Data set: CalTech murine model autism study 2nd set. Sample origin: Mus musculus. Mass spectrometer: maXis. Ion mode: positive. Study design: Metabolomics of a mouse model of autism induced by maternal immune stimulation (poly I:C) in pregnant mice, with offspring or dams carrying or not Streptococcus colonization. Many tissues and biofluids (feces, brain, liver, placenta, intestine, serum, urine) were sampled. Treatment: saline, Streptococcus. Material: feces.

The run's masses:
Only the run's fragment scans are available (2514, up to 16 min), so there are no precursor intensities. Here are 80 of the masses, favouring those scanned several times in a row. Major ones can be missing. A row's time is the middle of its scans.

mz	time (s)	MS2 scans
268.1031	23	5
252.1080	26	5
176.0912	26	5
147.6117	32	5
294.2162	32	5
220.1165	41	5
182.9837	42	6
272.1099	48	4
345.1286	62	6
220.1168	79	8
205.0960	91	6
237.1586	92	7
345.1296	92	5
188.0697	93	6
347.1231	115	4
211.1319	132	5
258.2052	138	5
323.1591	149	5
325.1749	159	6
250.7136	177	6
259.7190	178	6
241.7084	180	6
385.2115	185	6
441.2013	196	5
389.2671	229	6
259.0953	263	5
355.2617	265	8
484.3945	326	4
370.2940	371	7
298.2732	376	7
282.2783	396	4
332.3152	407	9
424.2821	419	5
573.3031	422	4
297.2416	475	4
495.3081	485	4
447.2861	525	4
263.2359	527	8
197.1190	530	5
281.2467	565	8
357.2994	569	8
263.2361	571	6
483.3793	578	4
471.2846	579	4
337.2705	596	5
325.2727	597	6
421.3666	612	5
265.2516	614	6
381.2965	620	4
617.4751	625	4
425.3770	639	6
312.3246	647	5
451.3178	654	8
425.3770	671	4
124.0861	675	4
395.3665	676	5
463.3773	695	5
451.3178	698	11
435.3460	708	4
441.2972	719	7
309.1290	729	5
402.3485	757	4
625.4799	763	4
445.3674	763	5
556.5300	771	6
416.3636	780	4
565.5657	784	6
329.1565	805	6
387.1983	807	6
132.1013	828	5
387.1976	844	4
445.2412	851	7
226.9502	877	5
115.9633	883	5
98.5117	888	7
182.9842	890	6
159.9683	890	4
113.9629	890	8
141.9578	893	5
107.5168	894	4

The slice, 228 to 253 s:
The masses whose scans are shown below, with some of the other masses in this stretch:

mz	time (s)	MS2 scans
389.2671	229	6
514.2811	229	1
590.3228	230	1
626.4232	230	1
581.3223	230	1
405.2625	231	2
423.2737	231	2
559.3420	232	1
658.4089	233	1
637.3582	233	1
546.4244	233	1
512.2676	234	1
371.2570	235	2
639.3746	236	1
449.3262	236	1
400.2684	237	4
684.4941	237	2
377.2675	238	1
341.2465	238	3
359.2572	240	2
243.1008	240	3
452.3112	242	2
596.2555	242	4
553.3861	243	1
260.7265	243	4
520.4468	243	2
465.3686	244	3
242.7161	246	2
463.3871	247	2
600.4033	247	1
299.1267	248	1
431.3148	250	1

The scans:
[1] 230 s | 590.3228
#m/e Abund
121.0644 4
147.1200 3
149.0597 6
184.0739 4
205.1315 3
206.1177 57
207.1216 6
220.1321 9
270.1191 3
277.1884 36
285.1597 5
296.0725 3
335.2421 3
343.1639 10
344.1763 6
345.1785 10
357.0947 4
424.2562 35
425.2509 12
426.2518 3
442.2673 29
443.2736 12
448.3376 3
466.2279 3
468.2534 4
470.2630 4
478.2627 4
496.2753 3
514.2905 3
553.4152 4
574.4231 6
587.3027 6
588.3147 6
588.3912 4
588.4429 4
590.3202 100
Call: Tentative composition C34H44N3O6+. Estimated probability 0.57.
Peak assignments:
- 121.0644: C8H9O+
- 149.0597: C9H9O2+
- 220.1321: C13H18NO2+
- 277.1884: C16H25N2O2+
- 335.2421: C17H35O6+
- 343.1639: C19H23N2O4+
- 344.1763: C24H24O2+•
- 345.1785: C19H25N2O4+
- 424.2562: C25H34N3O3+
- 425.2509: C21H35N3O6+•
- 442.2673: C25H36N3O4+
- 470.2630: C26H36N3O5+
- 590.3202: precursor
Chance of each structure for C34H43N3O6 [M+H]+:
- O=C(CCc1ccc(O)cc1)NCCCCN(CCCNC(=O)CCc1ccc(O)cc1)C(=O)CCc1ccc(O)cc1 (in silico) 0.14
- not listed 0.86

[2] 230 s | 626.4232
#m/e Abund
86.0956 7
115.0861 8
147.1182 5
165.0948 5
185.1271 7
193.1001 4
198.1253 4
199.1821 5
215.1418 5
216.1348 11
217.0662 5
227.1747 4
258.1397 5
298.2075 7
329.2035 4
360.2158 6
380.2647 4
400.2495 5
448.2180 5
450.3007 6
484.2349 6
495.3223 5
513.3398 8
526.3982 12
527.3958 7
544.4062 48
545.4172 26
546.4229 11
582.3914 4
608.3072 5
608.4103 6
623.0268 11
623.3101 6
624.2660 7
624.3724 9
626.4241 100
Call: Neutral losses: H2O to 608.4103. Fragments with one fitting formula: 115.0861 C5H11N2O+, 86.0956 C5H12N+.

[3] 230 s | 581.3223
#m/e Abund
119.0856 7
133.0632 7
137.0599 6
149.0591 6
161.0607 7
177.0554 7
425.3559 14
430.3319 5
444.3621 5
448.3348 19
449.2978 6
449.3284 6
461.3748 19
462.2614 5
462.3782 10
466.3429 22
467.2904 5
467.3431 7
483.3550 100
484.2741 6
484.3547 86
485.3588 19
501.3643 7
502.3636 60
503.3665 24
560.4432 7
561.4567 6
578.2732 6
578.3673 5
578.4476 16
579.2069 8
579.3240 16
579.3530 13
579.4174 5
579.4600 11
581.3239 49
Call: Likely formula C28H50N2O7S ([M+Na]+, ion C28H50N2NaO7S+).

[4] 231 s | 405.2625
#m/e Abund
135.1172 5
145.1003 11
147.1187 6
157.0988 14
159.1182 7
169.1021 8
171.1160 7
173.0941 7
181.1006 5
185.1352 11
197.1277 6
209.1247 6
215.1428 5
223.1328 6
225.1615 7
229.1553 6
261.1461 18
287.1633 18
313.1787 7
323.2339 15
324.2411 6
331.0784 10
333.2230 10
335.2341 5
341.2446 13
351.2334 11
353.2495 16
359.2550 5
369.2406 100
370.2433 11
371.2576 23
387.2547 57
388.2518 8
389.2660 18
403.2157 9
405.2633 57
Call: Composition C24H37O5+; not identified further. This scan alone may not settle the call.

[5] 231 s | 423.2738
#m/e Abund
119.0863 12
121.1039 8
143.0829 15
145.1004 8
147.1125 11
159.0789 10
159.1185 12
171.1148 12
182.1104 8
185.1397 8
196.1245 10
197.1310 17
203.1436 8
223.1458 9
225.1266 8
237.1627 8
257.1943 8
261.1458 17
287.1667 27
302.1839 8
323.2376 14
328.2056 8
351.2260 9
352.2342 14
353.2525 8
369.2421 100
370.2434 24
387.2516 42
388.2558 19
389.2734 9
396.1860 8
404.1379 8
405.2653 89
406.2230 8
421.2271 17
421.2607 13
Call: Likely formula C24H38O6 ([M+H]+, ion C24H39O6+).

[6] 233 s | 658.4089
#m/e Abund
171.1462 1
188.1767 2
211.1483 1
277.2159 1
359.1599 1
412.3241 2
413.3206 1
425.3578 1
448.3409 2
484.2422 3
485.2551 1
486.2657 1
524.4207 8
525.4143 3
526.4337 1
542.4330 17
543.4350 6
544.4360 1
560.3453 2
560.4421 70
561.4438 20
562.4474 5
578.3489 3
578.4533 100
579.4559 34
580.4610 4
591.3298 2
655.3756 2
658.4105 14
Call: Tentative composition C33H60N3O8S+.

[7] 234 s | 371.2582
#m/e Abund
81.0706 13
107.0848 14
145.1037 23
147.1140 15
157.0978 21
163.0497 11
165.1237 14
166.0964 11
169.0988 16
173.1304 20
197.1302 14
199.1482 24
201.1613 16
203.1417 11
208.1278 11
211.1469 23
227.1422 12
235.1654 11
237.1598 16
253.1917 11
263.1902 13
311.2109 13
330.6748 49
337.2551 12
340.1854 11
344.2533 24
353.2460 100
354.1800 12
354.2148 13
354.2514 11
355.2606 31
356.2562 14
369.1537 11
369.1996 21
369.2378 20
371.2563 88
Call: Tentative composition C24H35O3+. May be an in-source fragment. Much of the strong signal is not assigned to this ion.

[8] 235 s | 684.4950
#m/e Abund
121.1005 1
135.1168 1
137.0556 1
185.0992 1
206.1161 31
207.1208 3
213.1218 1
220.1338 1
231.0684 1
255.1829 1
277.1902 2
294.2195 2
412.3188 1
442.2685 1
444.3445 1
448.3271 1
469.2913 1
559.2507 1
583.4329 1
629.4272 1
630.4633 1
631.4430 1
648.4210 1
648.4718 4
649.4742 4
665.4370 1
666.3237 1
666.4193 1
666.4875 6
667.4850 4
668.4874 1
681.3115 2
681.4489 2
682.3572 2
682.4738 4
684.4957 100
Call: Neutral losses: 2 H2O to 648.4718. Tentative formulas, best first: C36H72NNaO7P+ 0.42.

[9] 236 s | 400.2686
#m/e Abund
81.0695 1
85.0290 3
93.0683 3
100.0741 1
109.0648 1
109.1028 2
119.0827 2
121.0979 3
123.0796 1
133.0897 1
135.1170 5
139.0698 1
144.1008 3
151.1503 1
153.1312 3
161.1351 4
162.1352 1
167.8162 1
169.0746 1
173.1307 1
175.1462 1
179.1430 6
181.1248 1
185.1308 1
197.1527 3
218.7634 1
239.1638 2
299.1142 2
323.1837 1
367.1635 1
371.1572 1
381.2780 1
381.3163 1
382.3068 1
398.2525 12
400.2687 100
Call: Tentative composition C21H38NO6+.

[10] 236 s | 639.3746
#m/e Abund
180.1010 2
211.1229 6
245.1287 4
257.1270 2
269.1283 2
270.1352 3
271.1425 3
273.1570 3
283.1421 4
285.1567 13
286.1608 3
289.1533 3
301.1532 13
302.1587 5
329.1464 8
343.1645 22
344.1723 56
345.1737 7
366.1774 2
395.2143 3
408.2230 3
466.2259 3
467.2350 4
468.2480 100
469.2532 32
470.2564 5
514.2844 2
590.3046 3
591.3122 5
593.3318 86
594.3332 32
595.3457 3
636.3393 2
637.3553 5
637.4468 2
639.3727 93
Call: Likely formula C35H50N4O7 ([M+H]+, ion C35H51N4O7+). Estimated probability 0.92. Class: Tetrapyrroles and derivatives.
Peak assignments:
- 211.1229: C14H15N2+
- 283.1421: C17H19N2O2+
- 285.1567: C14H23NO5+•
- 301.1532: C17H21N2O3+
- 329.1464: C18H21N2O4+
- 343.1645: C19H23N2O4+
- 344.1723: C19H24N2O4+•
- 468.2480: C26H34N3O5+
- 591.3122: C33H43N4O6+
- 593.3318: C33H45N4O6+ (C2H6O lost)
- 639.3727: precursor

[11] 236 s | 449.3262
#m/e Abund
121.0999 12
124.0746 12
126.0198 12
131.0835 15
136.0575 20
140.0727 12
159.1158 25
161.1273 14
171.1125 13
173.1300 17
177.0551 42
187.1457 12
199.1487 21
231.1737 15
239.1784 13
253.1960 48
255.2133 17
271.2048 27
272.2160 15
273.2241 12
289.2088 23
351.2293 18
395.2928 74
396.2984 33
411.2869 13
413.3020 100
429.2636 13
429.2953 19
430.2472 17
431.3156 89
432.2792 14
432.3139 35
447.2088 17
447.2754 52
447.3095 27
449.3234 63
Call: Tentative composition C27H45O5+.

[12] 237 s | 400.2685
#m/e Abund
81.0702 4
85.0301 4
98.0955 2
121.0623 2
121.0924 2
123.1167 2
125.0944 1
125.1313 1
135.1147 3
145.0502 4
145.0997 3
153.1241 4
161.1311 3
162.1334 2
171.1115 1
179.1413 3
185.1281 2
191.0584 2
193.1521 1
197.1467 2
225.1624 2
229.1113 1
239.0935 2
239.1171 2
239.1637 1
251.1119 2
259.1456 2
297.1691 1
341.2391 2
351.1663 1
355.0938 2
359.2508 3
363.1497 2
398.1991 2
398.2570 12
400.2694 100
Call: Tentative composition C21H38NO6+. This scan alone may not settle the call.

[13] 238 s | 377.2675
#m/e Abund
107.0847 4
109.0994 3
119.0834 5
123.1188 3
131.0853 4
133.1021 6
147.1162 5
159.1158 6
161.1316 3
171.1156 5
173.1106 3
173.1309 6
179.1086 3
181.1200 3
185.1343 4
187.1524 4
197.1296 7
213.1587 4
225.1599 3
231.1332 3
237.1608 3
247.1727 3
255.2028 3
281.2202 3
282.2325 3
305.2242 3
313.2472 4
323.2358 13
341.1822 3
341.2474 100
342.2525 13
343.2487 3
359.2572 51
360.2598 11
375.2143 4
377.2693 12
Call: Composition C23H37O4+; not identified further. Estimated probability 0.99. Class: Steroids and steroid derivatives.
Peak assignments:
- 107.0847: C8H11+
- 147.1162: C11H15+
- 159.1158: C12H15+
- 171.1156: C13H15+
- 173.1309: C13H17+
- 323.2358: C23H31O+ (3 H2O lost)
- 341.2474: C23H33O2+ (2 H2O lost)
- 359.2572: C23H35O3+ (H2O lost)
- 377.2693: precursor

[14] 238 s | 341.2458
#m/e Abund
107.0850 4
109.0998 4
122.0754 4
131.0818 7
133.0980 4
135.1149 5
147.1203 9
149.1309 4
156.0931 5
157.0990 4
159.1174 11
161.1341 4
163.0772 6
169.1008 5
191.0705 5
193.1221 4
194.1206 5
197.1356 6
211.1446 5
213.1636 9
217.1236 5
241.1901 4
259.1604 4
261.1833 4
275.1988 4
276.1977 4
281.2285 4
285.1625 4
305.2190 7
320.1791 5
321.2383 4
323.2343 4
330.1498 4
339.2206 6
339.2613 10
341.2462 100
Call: Tentative composition C23H33O2+.

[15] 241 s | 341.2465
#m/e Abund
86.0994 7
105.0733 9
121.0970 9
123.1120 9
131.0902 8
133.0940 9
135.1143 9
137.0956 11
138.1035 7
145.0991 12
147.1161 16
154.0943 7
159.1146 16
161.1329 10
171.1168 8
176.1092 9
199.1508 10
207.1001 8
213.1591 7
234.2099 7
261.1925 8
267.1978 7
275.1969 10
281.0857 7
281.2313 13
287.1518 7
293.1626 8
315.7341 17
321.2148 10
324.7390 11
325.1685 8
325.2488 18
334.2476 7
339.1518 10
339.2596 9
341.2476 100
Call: Tentative composition C23H33O2+.

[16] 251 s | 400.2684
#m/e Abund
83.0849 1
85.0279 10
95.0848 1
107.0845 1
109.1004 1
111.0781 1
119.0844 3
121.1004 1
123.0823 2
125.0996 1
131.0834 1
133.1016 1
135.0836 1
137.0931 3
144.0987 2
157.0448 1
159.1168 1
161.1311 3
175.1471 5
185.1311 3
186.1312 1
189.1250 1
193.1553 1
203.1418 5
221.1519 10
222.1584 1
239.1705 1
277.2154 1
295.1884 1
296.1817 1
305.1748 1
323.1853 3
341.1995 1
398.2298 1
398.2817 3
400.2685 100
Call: Composition C21H38NO6+; not identified further. Estimated probability 1.00.
Peak assignments:
- 83.0849: C6H11+
- 85.0279: C4H5O2+
- 95.0848: C7H11+
- 107.0845: C8H11+
- 109.1004: C8H13+
- 119.0844: C9H11+
- 121.1004: C9H13+
- 159.1168: C12H15+
- 161.1311: C12H17+
- 175.1471: C13H19+
- 185.1311: C14H17+
- 203.1418: C14H19O+
- 221.1519: C14H21O2+
- 277.2154: C18H29O2+
- 295.1884: C17H27O4+
- 400.2685: precursor

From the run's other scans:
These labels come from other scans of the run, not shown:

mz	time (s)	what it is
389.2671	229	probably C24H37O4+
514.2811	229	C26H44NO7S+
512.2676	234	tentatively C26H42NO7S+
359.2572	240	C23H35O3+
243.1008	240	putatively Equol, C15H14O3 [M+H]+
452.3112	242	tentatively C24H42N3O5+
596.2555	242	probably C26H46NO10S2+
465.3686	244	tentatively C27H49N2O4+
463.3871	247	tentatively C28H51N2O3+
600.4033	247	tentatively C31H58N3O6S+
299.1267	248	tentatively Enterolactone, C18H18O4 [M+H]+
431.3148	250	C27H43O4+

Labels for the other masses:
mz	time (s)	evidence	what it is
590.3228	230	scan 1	tentatively C34H44N3O6+
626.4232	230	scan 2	no label
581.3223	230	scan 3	probably C28H50N2O7S [M+Na]+
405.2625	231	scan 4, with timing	probably [M+H-H2O]+ of the molecule that gives 423.2737 (C24H38O6)
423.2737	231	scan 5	probably C24H38O6 [M+H]+
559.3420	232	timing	probably [M+H]+ of the molecule that gives 581.3223 (C28H50N2O7S)
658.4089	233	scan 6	tentatively C33H60N3O8S+
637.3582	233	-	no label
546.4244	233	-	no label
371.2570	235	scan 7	tentatively C24H35O3+ (the spectrum may be mixed)
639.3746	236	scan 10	probably C35H50N4O7 [M+H]+
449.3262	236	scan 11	tentatively C27H45O5+
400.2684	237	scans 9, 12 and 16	tentatively C21H38NO6+
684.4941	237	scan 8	no label
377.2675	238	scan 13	C23H37O4+
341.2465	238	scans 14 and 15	tentatively C23H33O2+
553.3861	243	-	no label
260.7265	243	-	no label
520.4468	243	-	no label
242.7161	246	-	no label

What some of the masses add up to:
- At 230 s, 2 masses probably come from one molecule, C28H50N2O7S: 581.3223 [M+Na]+ and 559.3420 [M+H]+.
- At 231 s, 2 masses probably come from one molecule, C24H38O6: 423.2737 [M+H]+ and 405.2625 [M+H-H2O]+.